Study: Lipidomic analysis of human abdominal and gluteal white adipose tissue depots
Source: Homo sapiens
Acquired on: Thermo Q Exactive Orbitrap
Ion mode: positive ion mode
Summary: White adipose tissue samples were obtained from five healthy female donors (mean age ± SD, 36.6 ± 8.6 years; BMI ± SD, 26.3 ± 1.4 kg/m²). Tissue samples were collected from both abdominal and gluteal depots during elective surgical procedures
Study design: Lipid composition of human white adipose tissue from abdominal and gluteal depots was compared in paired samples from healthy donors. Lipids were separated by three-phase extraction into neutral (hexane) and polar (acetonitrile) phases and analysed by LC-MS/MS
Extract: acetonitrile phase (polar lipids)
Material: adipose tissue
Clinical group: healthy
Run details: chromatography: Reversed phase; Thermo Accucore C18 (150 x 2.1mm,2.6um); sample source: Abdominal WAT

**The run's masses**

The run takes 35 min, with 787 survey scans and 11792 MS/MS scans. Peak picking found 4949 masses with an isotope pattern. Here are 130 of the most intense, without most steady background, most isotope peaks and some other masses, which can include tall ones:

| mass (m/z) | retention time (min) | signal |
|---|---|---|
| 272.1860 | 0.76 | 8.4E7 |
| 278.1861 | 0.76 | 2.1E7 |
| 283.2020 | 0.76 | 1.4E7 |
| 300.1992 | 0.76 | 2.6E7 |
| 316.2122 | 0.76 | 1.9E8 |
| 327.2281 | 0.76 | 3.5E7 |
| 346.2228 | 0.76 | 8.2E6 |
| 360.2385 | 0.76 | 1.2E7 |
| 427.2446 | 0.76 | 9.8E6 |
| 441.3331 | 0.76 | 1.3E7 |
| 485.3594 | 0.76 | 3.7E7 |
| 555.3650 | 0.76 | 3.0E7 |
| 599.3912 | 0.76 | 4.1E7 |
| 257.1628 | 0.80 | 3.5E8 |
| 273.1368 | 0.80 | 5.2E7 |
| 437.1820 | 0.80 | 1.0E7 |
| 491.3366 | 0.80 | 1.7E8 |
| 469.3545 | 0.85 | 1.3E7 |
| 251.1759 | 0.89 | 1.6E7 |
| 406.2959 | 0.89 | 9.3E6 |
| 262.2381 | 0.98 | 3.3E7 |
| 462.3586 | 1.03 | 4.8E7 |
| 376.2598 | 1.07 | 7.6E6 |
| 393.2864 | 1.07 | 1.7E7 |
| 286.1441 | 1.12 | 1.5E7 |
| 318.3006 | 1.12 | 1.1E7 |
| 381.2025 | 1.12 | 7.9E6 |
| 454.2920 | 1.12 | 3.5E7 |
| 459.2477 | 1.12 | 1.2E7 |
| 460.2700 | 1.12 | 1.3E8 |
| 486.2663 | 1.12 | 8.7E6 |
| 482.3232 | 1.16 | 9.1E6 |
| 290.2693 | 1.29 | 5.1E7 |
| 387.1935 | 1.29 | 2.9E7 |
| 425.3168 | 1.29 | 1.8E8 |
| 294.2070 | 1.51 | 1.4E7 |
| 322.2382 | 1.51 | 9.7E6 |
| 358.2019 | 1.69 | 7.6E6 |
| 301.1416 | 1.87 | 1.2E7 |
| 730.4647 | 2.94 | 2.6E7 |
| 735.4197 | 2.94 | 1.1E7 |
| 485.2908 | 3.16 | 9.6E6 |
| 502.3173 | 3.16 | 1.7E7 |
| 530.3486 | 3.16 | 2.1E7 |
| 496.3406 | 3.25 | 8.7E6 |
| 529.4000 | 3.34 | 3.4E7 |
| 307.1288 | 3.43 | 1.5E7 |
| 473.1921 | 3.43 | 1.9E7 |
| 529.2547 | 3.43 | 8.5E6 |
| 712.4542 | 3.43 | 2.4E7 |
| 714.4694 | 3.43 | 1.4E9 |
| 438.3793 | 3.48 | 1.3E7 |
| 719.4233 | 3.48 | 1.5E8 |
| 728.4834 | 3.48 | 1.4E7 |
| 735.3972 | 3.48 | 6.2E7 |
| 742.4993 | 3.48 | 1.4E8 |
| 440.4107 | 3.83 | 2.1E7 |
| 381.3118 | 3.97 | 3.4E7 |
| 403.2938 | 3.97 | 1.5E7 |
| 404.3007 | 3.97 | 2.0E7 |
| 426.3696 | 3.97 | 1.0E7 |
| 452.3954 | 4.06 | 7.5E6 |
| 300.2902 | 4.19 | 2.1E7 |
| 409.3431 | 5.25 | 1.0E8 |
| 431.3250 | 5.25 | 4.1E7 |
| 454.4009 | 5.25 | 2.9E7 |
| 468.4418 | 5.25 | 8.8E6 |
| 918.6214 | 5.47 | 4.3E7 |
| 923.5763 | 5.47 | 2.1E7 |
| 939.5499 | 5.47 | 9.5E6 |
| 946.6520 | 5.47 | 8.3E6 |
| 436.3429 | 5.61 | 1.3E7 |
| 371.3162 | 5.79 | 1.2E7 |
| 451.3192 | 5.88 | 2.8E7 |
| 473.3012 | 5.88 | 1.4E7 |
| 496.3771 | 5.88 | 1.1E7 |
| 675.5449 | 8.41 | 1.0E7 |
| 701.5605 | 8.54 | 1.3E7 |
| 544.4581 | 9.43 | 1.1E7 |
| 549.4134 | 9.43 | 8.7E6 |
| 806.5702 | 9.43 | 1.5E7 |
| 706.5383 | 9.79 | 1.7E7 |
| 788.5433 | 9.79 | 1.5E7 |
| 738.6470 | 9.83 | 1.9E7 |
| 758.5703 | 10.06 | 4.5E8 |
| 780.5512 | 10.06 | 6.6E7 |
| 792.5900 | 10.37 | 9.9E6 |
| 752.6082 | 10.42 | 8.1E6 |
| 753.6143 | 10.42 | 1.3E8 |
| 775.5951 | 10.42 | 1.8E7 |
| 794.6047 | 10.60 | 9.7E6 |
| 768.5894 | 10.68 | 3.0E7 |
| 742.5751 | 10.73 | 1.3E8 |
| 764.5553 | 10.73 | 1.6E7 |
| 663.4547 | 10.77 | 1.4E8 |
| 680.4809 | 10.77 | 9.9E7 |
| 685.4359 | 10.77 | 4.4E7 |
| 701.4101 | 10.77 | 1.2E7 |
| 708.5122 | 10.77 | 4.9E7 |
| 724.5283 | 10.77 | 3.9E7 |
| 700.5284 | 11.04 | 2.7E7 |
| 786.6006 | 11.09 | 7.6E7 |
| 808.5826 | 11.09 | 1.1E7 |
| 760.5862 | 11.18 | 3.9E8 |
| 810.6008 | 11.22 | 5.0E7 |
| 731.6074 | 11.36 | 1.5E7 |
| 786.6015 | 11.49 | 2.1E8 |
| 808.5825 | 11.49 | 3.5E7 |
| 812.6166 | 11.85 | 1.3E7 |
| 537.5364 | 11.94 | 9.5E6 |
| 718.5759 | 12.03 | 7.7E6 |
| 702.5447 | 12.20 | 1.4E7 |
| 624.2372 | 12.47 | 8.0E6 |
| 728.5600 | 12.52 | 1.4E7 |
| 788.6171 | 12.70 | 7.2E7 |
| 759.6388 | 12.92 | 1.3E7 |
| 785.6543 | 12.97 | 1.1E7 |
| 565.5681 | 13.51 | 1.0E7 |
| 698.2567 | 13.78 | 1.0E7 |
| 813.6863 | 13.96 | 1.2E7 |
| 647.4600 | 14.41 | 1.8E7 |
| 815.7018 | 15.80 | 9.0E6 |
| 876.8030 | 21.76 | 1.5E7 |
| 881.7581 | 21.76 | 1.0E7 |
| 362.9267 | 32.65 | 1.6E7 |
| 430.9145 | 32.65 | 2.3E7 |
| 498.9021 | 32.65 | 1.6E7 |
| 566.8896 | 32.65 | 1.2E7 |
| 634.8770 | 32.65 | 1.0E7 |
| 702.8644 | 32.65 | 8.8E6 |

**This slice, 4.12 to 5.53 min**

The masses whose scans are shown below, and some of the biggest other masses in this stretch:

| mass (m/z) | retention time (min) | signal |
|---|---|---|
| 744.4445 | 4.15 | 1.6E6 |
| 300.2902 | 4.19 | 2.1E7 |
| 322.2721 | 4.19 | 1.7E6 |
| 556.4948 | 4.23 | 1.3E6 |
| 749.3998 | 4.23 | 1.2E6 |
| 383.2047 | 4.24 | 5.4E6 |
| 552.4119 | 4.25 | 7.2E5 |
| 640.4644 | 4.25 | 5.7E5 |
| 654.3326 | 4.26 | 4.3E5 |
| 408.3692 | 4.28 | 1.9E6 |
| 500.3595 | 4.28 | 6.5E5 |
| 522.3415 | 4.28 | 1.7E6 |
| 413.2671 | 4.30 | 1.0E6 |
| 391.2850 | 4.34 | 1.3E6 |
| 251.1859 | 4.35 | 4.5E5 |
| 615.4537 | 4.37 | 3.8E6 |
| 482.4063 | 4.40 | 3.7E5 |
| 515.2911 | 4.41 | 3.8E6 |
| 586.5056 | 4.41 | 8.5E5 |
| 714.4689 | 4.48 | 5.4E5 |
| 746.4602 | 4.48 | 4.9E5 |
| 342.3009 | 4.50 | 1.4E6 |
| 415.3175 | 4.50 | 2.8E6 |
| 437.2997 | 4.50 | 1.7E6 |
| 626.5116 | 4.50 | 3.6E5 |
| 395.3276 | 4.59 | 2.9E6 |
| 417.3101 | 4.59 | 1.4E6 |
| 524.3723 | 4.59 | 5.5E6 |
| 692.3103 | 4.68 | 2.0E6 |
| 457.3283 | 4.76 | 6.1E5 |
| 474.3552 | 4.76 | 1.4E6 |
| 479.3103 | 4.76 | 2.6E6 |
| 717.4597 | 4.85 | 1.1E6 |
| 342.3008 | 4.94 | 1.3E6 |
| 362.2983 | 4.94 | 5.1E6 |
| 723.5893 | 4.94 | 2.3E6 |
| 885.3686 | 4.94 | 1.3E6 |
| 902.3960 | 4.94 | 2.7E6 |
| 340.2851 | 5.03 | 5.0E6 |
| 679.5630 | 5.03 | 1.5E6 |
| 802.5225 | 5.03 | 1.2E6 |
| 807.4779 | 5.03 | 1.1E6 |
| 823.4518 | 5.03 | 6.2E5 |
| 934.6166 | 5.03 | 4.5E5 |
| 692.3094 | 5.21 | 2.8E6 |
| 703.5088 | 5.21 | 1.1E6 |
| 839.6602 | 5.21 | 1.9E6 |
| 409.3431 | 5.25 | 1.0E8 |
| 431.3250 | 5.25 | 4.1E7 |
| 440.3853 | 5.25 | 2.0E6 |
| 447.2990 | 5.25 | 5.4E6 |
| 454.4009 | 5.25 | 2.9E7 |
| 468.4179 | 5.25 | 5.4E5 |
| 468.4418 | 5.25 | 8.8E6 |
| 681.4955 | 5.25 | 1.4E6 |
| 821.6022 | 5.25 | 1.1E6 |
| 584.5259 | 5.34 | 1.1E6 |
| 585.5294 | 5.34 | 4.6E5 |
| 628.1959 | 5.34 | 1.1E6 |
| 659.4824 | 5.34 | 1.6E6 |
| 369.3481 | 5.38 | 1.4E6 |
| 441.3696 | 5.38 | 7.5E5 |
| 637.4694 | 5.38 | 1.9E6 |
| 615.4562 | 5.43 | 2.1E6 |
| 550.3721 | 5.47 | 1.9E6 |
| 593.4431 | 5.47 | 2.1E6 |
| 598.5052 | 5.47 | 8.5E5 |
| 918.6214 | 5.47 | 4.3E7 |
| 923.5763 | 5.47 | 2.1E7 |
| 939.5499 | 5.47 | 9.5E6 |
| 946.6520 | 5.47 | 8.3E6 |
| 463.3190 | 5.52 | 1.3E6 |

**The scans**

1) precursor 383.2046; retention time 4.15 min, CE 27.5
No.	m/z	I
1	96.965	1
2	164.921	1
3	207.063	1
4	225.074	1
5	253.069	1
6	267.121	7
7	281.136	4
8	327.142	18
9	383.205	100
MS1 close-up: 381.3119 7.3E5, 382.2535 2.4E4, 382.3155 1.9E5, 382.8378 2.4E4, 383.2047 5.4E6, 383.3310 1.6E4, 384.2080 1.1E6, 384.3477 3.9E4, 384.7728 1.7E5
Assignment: The ion is C18H32NaO7+.

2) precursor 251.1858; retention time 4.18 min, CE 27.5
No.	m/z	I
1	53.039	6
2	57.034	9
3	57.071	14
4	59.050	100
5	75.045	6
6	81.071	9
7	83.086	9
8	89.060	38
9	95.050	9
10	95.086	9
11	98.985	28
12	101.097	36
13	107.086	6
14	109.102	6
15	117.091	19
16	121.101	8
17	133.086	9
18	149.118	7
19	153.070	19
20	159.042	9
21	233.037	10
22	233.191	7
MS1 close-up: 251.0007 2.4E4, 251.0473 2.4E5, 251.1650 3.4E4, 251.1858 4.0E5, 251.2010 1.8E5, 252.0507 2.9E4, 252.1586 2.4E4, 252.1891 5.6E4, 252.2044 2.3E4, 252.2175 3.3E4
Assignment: Likely formula C12H26O5 ([M+H]+, ion C12H27O5+).
Annotated peaks:
m/z 53.039 C4H5+
m/z 57.034 C3H5O+
m/z 57.071 C4H9+
m/z 59.050 C3H7O+
m/z 75.045 C3H7O2+
m/z 81.071 C6H9+
m/z 83.086 C6H11+
m/z 89.060 C4H9O2+
m/z 95.050 C6H7O+
m/z 95.086 C7H11+
m/z 101.097 C6H13O+
m/z 107.086 C8H11+
m/z 109.102 C8H13+
m/z 117.091 C6H13O2+
m/z 121.101 C9H13+
m/z 133.086 C6H13O3+
m/z 149.118 C7H17O3+

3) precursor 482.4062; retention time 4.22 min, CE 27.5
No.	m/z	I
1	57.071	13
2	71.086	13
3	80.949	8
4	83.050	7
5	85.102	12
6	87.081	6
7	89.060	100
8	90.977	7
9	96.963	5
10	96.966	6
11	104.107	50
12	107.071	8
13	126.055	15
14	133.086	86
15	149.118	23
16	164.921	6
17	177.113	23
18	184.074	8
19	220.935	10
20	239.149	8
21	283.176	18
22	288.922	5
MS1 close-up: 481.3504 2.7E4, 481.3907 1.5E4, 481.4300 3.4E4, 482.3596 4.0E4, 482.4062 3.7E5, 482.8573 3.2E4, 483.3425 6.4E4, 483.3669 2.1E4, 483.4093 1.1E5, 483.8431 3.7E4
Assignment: Best ion formula, uncertain: C25H56NO7+.
Annotated peaks:
m/z 57.071 C4H9+
m/z 71.086 C5H11+
m/z 83.050 C5H7O+
m/z 85.102 C6H13+
m/z 87.081 C5H11O+
m/z 107.071 C4H11O3+
m/z 149.118 C7H17O3+
m/z 239.149 C10H23O6+
m/z 283.176 C12H27O7+

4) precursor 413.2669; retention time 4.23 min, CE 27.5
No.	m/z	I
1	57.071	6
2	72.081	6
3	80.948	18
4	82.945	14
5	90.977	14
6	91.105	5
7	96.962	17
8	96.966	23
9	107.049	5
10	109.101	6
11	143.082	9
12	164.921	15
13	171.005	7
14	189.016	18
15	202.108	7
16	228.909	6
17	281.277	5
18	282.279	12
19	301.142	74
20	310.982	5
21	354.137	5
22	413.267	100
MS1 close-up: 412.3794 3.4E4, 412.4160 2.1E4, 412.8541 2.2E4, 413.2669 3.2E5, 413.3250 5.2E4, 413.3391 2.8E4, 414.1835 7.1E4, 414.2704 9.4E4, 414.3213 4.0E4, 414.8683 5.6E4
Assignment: Tentatively Diisooctyl phthalate, CC(C)CCCCCOC(=O)c1ccccc1C(=O)OCCCCCC(C)C or a related isomer (C24H38O4, [M+Na]+).

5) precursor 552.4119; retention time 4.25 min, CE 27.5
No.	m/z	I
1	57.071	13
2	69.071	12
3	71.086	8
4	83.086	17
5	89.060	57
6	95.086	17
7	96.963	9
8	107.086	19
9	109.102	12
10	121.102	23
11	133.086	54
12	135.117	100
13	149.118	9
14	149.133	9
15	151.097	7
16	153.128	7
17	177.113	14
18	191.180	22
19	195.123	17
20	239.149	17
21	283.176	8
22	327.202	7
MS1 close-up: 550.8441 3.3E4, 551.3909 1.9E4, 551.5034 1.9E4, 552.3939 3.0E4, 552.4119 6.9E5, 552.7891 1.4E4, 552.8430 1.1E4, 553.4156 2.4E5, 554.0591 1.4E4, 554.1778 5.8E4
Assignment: Best ion formula, uncertain: C28H58NO9+.
Annotated peaks:
m/z 57.071 C4H9+
m/z 69.071 C5H9+
m/z 71.086 C5H11+
m/z 83.086 C6H11+
m/z 89.060 C4H9O2+
m/z 95.086 C7H11+
m/z 107.086 C8H11+
m/z 109.102 C8H13+
m/z 121.102 C9H13+
m/z 133.086 C6H13O3+
m/z 135.117 C10H15+
m/z 149.118 C7H17O3+
m/z 149.133 C11H17+
m/z 151.097 C6H15O4+
m/z 153.128 C10H17O+
m/z 177.113 C8H17O4+
m/z 191.180 C14H23+
m/z 195.123 C8H19O5+
m/z 239.149 C10H23O6+
m/z 283.176 C12H27O7+

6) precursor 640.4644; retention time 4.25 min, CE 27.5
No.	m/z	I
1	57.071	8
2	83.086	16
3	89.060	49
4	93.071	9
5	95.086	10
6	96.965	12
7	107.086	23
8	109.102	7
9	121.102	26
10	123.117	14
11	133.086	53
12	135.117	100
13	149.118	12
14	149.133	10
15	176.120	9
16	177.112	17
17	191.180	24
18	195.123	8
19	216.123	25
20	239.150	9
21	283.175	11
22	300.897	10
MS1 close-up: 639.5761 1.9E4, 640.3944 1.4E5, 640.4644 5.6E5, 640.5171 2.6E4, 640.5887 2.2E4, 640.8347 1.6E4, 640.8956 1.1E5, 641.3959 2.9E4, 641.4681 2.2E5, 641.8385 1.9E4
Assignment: Best ion formula, uncertain: C32H66NO11+. This spectrum alone may not be enough to confirm it.
Annotated peaks:
m/z 57.071 C4H9+
m/z 83.086 C6H11+
m/z 89.060 C4H9O2+
m/z 93.071 C7H9+
m/z 95.086 C7H11+
m/z 107.086 C8H11+
m/z 109.102 C8H13+
m/z 121.102 C9H13+
m/z 123.117 C9H15+
m/z 133.086 C6H13O3+
m/z 135.117 C10H15+
m/z 149.118 C7H17O3+
m/z 149.133 C11H17+
m/z 177.112 C8H17O4+
m/z 191.180 C14H23+
m/z 195.123 C8H19O5+
m/z 216.123 C10H18NO4+
m/z 239.150 C10H23O6+

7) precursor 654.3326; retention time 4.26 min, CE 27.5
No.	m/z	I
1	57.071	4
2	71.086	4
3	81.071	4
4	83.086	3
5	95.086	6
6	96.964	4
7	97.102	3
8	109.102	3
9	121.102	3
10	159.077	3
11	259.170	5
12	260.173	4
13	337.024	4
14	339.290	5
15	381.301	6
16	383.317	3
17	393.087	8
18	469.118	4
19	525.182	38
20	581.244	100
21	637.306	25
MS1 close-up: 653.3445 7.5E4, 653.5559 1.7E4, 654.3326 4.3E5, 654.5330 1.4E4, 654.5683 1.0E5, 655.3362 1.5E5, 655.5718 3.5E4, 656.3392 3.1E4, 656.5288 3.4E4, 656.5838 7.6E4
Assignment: Best ion formula, uncertain: C33H54NO8P2+.
Annotated peaks:
m/z 57.071 C4H9+
m/z 71.086 C5H11+
m/z 95.086 C7H11+
m/z 259.170 C17H23O2+
m/z 339.290 C21H39O3+
m/z 381.301 C23H41O4+
m/z 393.087 C15H23O8P2+
m/z 525.182 C25H35O8P2+
m/z 581.244 C29H43O8P2+ (C4H11N lost)
m/z 637.306 C33H51O8P2+ (NH3 lost)
Structure candidates for C33H50O8P2 [M+NH4]+, most likely first:
CC(C)(C)c1ccc(OP2(=O)OCC3(CO2)COP(=O)(Oc2ccc(C(C)(C)C)cc2C(C)(C)C)OC3)c(C(C)(C)C)c1: 28%
none of these: 72%

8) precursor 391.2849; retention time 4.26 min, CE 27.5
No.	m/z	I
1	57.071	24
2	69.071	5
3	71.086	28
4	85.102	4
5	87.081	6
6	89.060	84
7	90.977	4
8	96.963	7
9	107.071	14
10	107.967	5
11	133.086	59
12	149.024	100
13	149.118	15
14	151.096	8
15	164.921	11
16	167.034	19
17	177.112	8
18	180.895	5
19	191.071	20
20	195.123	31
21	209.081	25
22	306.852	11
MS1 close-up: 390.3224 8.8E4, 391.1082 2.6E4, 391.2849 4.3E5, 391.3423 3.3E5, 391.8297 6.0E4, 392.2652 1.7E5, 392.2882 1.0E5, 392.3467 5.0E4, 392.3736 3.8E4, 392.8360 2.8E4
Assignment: The ion is C24H39O4+.
Annotated peaks:
m/z 57.071 C4H9+
m/z 69.071 C5H9+
m/z 71.086 C5H11+
m/z 85.102 C6H13+
m/z 87.081 C5H11O+
m/z 107.071 C4H11O3+
m/z 149.024 C8H5O3+
m/z 149.118 C7H17O3+
m/z 151.096 C6H15O4+
m/z 167.034 C8H7O4+
m/z 191.071 C11H11O3+
m/z 209.081 C11H13O4+

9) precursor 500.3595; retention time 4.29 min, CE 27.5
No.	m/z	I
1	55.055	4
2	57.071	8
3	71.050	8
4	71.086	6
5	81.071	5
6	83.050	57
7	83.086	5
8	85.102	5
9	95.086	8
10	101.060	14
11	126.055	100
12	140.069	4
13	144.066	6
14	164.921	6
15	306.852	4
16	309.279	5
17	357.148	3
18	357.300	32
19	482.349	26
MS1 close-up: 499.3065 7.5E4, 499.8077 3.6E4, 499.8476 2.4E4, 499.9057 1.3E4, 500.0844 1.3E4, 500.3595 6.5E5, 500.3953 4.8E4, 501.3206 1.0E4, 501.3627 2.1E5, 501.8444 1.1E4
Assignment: Low-mass fragments fit 144.066 C6H10NO3+, 126.055 C6H8NO2+, 101.060 C5H9O2+, 95.086 C7H11+, 83.050 C5H7O+, 71.086 C5H11+. No confident formula. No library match.

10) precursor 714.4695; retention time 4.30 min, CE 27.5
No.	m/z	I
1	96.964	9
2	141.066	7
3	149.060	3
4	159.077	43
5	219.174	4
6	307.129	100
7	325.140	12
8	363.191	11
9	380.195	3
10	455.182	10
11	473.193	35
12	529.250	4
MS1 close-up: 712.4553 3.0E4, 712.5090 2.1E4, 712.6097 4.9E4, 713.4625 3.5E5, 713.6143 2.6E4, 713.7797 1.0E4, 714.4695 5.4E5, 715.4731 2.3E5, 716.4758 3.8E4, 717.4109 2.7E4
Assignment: [M+NH4]+ of C40H60N2O8, probably Antioxidant 697, CC(C)(C)c1cc(CCC(=O)OCCNC(=O)C(=O)NCCOC(=O)CCc2cc(C(C)(C)C)c(O)c(C(C)(C)C)c2)cc(C(C)(C)C)c1O. Likely class: Carboxylic acids and derivatives.
Annotated peaks:
m/z 141.066 C6H9N2O2+
m/z 159.077 C6H11N2O3+
m/z 307.129 C15H19N2O5+
m/z 325.140 C15H21N2O6+
m/z 473.193 C24H29N2O8+
Structure candidates for C40H60N2O8 [M+NH4]+, most likely first:
Antioxidant 697, CC(C)(C)c1cc(CCC(=O)OCCNC(=O)C(=O)NCCOC(=O)CCc2cc(C(C)(C)C)c(O)c(C(C)(C)C)c2)cc(C(C)(C)C)c1O: 84%
none of these: 16%

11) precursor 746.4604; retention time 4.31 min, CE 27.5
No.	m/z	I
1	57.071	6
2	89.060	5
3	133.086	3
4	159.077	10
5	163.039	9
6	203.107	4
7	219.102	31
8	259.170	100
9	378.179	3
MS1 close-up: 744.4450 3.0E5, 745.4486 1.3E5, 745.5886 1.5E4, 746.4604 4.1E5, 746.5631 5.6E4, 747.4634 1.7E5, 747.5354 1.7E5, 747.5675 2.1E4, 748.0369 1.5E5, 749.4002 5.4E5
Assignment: Low-mass fragments fit 159.077 C6H11N2O3+, 89.060 C4H9O2+. No confident formula. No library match.

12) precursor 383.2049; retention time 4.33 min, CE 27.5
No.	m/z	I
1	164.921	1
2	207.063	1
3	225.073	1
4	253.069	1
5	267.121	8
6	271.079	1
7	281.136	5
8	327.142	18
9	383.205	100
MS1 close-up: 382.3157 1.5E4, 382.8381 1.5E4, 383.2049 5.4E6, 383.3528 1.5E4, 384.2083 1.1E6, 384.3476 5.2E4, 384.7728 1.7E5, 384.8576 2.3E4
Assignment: The ion is C18H32NaO7+.

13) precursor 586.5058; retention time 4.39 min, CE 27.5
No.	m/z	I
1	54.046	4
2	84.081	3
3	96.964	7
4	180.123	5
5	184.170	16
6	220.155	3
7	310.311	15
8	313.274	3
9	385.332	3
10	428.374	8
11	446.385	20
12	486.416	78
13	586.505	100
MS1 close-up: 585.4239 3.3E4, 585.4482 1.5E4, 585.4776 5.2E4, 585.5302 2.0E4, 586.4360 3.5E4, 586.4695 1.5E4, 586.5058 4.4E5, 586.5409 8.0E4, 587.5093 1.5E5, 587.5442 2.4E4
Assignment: Likely formula C34H67NO6 ([M+H]+, ion C34H68NO6+).
Annotated peaks:
m/z 180.123 C7H18NO4+
m/z 184.170 C11H22NO+
m/z 310.311 C20H40NO+
m/z 313.274 C19H37O3+
m/z 428.374 C25H50NO4+
m/z 446.385 C25H52NO5+
m/z 486.416 C28H56NO5+
m/z 586.505 precursor

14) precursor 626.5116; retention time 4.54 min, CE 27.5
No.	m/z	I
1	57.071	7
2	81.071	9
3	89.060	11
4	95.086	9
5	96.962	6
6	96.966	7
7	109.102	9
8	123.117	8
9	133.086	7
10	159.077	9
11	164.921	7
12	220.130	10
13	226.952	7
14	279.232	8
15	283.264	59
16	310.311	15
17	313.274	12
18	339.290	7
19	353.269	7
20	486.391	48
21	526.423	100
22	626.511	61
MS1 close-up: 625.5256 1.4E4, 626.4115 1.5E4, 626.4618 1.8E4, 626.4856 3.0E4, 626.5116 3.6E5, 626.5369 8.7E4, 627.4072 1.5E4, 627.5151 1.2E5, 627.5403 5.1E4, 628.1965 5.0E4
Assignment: Low-mass fragments fit 159.077 C6H11N2O3+, 133.086 C6H13O3+, 123.117 C9H15+, 109.102 C8H13+, 95.086 C7H11+, 89.060 C4H9O2+, 81.071 C6H9+. No confident formula. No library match.

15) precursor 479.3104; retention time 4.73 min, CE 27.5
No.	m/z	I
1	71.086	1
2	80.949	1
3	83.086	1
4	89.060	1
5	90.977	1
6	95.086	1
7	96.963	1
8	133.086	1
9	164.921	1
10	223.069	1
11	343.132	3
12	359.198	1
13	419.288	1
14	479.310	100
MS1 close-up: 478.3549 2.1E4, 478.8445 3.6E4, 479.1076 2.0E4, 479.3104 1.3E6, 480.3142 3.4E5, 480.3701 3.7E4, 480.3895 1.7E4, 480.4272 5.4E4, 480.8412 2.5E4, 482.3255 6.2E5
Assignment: Low-mass fragments fit 95.086 C7H11+, 89.060 C4H9O2+, 83.086 C6H11+, 71.086 C5H11+. No confident formula. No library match.

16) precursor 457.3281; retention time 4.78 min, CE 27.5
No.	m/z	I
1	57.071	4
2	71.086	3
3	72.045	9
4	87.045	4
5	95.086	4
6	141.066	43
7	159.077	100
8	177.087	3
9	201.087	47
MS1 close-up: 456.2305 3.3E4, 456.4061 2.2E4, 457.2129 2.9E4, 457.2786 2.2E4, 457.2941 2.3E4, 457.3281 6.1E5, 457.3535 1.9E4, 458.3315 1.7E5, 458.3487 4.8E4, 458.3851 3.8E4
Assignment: Formula candidates: C24H45N2O6+, score 0.80. Top candidate: [M+H]+ of C24H44N2O6. Assuming C24H45N2O6+: peaks explained: 201.087 C8H13N2O4+, 159.077 C6H11N2O3+, 141.066 C6H9N2O2+, 72.045 C3H6NO+, 57.071 C4H9+. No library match.

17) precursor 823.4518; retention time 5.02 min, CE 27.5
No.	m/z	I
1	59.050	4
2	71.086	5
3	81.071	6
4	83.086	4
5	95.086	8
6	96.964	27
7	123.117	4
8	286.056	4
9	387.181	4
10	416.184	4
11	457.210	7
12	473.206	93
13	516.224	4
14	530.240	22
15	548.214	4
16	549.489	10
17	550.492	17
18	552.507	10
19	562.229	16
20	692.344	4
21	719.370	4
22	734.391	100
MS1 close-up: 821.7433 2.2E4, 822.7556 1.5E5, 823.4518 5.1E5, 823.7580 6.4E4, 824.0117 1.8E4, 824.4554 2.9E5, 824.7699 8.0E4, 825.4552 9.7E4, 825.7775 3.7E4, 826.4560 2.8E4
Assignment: Low-mass fragments fit 95.086 C7H11+, 81.071 C6H9+. No confident formula. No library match.

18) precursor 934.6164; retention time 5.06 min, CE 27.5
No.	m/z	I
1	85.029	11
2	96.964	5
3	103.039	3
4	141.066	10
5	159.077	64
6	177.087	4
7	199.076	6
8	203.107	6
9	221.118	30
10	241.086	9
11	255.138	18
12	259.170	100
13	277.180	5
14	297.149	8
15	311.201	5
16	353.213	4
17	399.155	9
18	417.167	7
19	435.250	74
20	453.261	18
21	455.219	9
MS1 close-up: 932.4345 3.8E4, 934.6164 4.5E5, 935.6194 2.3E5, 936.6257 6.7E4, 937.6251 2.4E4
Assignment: Low-mass fragments fit 159.077 C6H11N2O3+, 141.066 C6H9N2O2+, 85.029 C4H5O2+. No confident formula. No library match.

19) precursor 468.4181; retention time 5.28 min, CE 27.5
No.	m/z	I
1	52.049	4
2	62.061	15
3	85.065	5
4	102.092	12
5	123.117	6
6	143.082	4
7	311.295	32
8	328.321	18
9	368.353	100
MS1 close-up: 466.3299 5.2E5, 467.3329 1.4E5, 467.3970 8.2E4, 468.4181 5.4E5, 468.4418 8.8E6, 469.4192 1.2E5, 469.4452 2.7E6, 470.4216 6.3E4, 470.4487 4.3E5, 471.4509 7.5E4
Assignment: Low-mass fragments fit 123.117 C9H15+, 102.092 C5H12NO+. No confident formula. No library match. The spectrum may be mixed.

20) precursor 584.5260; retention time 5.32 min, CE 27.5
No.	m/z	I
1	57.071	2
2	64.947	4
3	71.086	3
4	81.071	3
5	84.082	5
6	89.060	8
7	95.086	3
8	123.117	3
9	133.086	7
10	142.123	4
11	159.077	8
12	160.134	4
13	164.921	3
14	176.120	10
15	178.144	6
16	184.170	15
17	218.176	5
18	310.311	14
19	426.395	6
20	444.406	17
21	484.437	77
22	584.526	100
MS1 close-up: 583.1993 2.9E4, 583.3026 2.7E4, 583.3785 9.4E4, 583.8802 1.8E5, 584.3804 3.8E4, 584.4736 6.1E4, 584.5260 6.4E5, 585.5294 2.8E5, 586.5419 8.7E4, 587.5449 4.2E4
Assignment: Best ion formula, uncertain: C35H70NO5+.
Annotated peaks:
m/z 84.082 C5H10N+
m/z 123.117 C9H15+
m/z 142.123 C8H16NO+
m/z 160.134 C8H18NO2+
m/z 176.120 C12H16O+•
m/z 178.144 C8H20NO3+
m/z 184.170 C11H22NO+
m/z 218.176 C11H24NO3+
m/z 310.311 C20H40NO+
m/z 426.395 C26H52NO3+
m/z 444.406 C26H54NO4+
m/z 484.437 C29H58NO4+
m/z 584.526 precursor

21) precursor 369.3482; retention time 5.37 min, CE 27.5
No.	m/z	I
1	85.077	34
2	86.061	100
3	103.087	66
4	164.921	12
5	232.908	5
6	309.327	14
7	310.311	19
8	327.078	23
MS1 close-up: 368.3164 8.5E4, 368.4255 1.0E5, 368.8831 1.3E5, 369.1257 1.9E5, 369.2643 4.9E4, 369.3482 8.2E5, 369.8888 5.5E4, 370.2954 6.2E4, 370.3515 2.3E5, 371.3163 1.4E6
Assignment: Likely formula C22H44N2O2 ([M+H]+, ion C22H45N2O2+).
Annotated peaks:
m/z 85.077 C4H9N2+
m/z 86.061 C4H8NO+
m/z 103.087 C4H11N2O+
m/z 310.311 C20H40NO+ (C2H5NO lost)
Structure candidates for C22H44N2O2 [M+H]+, most likely first:
CCCCCCCCCCCCCCCCCC(=O)NCCNC(C)=O (in silico): 17%
none of these: 83%

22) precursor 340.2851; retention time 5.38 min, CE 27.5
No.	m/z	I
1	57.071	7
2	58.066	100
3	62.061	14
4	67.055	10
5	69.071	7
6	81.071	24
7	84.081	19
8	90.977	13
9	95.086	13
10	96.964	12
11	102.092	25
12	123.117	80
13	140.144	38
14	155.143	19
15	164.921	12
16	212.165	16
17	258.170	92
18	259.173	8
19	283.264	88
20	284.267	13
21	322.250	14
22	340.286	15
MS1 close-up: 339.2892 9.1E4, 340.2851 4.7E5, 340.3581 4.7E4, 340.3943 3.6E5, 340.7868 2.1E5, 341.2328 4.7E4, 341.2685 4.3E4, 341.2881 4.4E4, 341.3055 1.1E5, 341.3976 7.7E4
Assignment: Best ion formula, uncertain: C20H38NO3+.
Annotated peaks:
m/z 57.071 C4H9+
m/z 58.066 C3H8N+
m/z 62.061 C2H8NO+
m/z 67.055 C5H7+
m/z 69.071 C5H9+
m/z 81.071 C6H9+
m/z 84.081 C5H10N+
m/z 95.086 C7H11+
m/z 102.092 C5H12NO+
m/z 123.117 C9H15+
m/z 140.144 C9H18N+
m/z 155.143 C10H19O+
m/z 212.165 C12H22NO2+
m/z 283.264 C18H35O2+ (C2H3NO lost)
m/z 340.286 precursor
Structure candidates for C20H37NO3 [M+H]+, most likely first:
(2,2,6,6-tetramethylpiperidin-4-yl) 10-oxoundecanoate, CC(=O)CCCCCCCCC(=O)OC1CC(C)(C)NC(C)(C)C1: 10%
CCCCCCCCCC(=O)C(=O)OC1CC(C)(C)NC(C)(C)C1 (in silico): 4%
none of these: 86%

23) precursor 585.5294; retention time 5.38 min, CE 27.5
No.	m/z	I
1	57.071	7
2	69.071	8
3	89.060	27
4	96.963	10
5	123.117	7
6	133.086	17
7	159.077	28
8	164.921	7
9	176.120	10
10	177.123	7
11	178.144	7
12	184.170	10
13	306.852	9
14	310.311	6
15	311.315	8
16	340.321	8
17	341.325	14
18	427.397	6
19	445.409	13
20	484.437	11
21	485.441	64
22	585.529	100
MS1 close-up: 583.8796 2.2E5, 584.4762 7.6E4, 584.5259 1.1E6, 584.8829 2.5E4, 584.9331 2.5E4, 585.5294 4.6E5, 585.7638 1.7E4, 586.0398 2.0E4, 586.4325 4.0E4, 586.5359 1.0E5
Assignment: Best ion formula, uncertain: C35H70NO5+. What was isolated is the M+1 isotope of that ion.

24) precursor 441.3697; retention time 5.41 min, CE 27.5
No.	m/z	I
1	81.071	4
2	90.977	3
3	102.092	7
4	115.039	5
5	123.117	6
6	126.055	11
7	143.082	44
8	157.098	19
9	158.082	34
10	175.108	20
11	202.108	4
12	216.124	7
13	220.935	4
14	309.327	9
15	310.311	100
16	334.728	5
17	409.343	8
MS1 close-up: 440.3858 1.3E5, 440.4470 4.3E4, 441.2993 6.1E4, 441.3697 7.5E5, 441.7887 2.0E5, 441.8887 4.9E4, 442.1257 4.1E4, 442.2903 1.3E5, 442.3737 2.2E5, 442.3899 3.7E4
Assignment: Likely formula C25H48N2O4 ([M+H]+, ion C25H49N2O4+). Likely class: Fatty Acyls.
Annotated peaks:
m/z 102.092 C5H12NO+
m/z 115.039 C5H7O3+
m/z 123.117 C9H15+
m/z 126.055 C6H8NO2+
m/z 143.082 C6H11N2O2+
m/z 157.098 C7H13N2O2+
m/z 158.082 C7H12NO3+
m/z 175.108 C7H15N2O3+
m/z 216.124 C10H18NO4+
m/z 309.327 C20H41N2+
m/z 310.311 C20H40NO+
m/z 409.343 C24H45N2O3+ (CH4O lost)

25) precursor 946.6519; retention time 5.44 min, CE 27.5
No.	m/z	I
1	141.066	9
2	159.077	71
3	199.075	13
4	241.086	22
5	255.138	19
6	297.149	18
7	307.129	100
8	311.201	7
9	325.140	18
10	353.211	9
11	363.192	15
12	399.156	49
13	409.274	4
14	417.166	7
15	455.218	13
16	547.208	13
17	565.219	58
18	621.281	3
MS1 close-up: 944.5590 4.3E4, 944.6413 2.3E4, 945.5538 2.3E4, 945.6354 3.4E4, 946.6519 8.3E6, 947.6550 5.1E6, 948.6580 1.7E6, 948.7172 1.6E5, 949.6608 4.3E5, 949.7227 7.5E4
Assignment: Low-mass fragments fit 159.077 C6H11N2O3+, 141.066 C6H9N2O2+. No confident formula. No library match.

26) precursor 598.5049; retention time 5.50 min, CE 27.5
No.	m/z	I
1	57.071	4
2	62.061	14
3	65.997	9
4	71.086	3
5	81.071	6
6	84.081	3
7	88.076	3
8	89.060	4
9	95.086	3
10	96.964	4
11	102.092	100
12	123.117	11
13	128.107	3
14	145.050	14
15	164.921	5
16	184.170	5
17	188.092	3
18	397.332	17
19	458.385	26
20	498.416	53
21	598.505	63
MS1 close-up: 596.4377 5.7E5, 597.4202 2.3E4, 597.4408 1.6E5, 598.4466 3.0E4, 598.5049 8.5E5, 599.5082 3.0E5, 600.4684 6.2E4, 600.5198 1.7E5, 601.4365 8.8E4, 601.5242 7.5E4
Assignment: Best ion formula, uncertain: C35H68NO6+.
Annotated peaks:
m/z 62.061 C2H8NO+
m/z 65.997 C3NO+
m/z 81.071 C6H9+
m/z 102.092 C5H12NO+
m/z 123.117 C9H15+
m/z 145.050 C6H9O4+
m/z 184.170 C11H22NO+
m/z 458.385 C26H52NO5+
m/z 498.416 C29H56NO5+
m/z 598.505 precursor

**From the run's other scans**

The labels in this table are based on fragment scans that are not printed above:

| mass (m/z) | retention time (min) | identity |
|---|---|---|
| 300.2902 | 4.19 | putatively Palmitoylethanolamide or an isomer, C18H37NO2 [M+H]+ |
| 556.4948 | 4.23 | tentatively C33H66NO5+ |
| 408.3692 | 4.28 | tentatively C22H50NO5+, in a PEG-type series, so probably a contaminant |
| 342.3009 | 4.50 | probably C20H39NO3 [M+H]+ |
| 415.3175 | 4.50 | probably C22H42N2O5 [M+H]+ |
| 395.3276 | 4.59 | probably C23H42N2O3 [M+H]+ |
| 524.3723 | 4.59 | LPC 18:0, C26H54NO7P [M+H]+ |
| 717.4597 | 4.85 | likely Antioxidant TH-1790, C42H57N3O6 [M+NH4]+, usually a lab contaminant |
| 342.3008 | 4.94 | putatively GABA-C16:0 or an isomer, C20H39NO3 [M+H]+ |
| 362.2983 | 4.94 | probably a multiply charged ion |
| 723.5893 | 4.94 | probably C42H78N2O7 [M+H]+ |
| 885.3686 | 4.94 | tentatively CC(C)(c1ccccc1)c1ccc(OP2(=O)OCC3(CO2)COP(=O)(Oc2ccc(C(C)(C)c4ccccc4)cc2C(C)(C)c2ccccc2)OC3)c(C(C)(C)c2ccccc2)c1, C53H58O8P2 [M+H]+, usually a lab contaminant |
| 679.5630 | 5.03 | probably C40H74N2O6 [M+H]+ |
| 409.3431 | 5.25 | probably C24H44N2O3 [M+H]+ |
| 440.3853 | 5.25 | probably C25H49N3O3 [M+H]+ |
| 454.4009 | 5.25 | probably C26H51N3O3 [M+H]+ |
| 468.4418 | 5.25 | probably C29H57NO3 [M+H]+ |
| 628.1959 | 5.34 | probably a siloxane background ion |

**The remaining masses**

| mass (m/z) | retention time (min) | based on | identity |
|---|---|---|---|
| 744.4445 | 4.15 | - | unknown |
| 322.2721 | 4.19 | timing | probably [M+Na]+ of the molecule that gives 300.2902 (putatively Palmitoylethanolamide or an isomer) |
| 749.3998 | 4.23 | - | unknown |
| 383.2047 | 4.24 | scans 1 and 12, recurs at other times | probably C18H32NaO7+ (perhaps background, or a peak's tail) |
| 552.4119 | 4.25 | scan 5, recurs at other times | tentatively C28H58NO9+ (perhaps background, or a peak's tail) |
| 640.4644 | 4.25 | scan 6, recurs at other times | tentatively C32H66NO11+ (perhaps background, or a peak's tail) |
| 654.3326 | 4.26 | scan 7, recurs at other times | tentatively C33H54NO8P2+ (perhaps background, or a peak's tail) |
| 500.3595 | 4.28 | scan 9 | unknown |
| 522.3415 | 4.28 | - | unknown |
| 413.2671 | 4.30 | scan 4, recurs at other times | tentatively Diisooctyl phthalate or an isomer, C24H38O4 [M+Na]+, usually a lab contaminant (perhaps background, or a peak's tail) |
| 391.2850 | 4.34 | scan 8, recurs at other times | C24H39O4+ (perhaps background, or a peak's tail) |
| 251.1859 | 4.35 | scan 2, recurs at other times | probably C12H26O5 [M+H]+ (perhaps background, or a peak's tail) |
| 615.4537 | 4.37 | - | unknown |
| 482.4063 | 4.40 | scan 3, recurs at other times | tentatively C25H56NO7+ (perhaps background, or a peak's tail) |
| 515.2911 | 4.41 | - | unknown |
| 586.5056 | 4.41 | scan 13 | probably C34H67NO6 [M+H]+ |
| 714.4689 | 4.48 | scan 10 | likely Antioxidant 697, C40H60N2O8 [M+NH4]+, usually a lab contaminant |
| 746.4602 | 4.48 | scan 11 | unknown |
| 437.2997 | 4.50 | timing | probably [M+Na]+ of the molecule that gives 415.3175 (C22H42N2O5) |
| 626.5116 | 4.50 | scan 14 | unknown |
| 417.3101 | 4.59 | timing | probably [M+Na]+ of the molecule that gives 395.3276 (C23H42N2O3) |
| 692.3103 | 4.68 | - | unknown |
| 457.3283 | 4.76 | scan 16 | unknown |
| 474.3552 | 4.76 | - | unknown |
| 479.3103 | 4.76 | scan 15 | unknown |
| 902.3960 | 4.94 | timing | probably [M+NH4]+ of the molecule that gives 885.3686 (C53H58O8P2), usually a lab contaminant |
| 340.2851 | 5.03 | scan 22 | tentatively C20H38NO3+ |
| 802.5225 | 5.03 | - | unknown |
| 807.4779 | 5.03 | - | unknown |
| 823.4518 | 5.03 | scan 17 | unknown |
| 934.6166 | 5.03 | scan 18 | unknown |
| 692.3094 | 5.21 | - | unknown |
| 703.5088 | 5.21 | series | likely a PEG-type polymer or detergent, in a series with steps of C2H4O |
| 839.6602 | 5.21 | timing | probably [2M+Na]+ of the molecule that gives 409.3431 (C24H44N2O3) |
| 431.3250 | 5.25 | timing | probably [M+Na]+ of the molecule that gives 409.3431 (C24H44N2O3) |
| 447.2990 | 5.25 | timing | probably [M+K]+ of the molecule that gives 409.3431 (C24H44N2O3) |
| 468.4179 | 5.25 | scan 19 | unknown |
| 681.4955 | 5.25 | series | likely a PEG-type polymer or detergent, in a series with steps of C2H4O |
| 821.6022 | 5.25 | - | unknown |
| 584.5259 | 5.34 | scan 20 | tentatively C35H70NO5+ |
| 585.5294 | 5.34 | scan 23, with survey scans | probably an isotope peak of 584.5259 |
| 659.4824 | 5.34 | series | likely a PEG-type polymer or detergent, in a series with steps of C2H4O |
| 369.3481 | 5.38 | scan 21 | probably C22H44N2O2 [M+H]+ |
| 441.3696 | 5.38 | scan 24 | probably C25H48N2O4 [M+H]+ |
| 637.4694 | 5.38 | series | likely a PEG-type polymer or detergent, in a series with steps of C2H4O |
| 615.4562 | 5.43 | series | likely a PEG-type polymer or detergent, in a series with steps of C2H4O |
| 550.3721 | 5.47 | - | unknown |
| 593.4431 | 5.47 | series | likely a PEG-type polymer or detergent, in a series with steps of C2H4O |
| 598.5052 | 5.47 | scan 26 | tentatively C35H68NO6+ |
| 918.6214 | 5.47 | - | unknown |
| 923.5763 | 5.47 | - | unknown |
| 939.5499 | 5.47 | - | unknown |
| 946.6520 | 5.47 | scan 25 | unknown |
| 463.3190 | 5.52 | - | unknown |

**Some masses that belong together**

- At 4.19 min, 2 masses probably come from one molecule, putatively Palmitoylethanolamide or an isomer (C18H37NO2): 300.2902 [M+H]+ and 322.2721 [M+Na]+.
- At 4.50 min, 2 masses probably come from one molecule, C22H42N2O5: 415.3175 [M+H]+ and 437.2997 [M+Na]+.
- At 4.59 min, 2 masses probably come from one molecule, C23H42N2O3: 395.3276 [M+H]+ and 417.3101 [M+Na]+.
- At 4.94 min, 2 masses probably come from one molecule, tentatively CC(C)(c1ccccc1)c1ccc(OP2(=O)OCC3(CO2)COP(=O)(Oc2ccc(C(C)(C)c4ccccc4)cc2C(C)(C)c2ccccc2)OC3)c(C(C)(C)c2ccccc2)c1 (C53H58O8P2), usually a lab contaminant: 885.3686 [M+H]+ and 902.3960 [M+NH4]+.
- At 5.25 min, 4 masses probably come from one molecule, C24H44N2O3: 409.3431 [M+H]+, 431.3250 [M+Na]+, 447.2990 [M+K]+ and 839.6602 [2M+Na]+.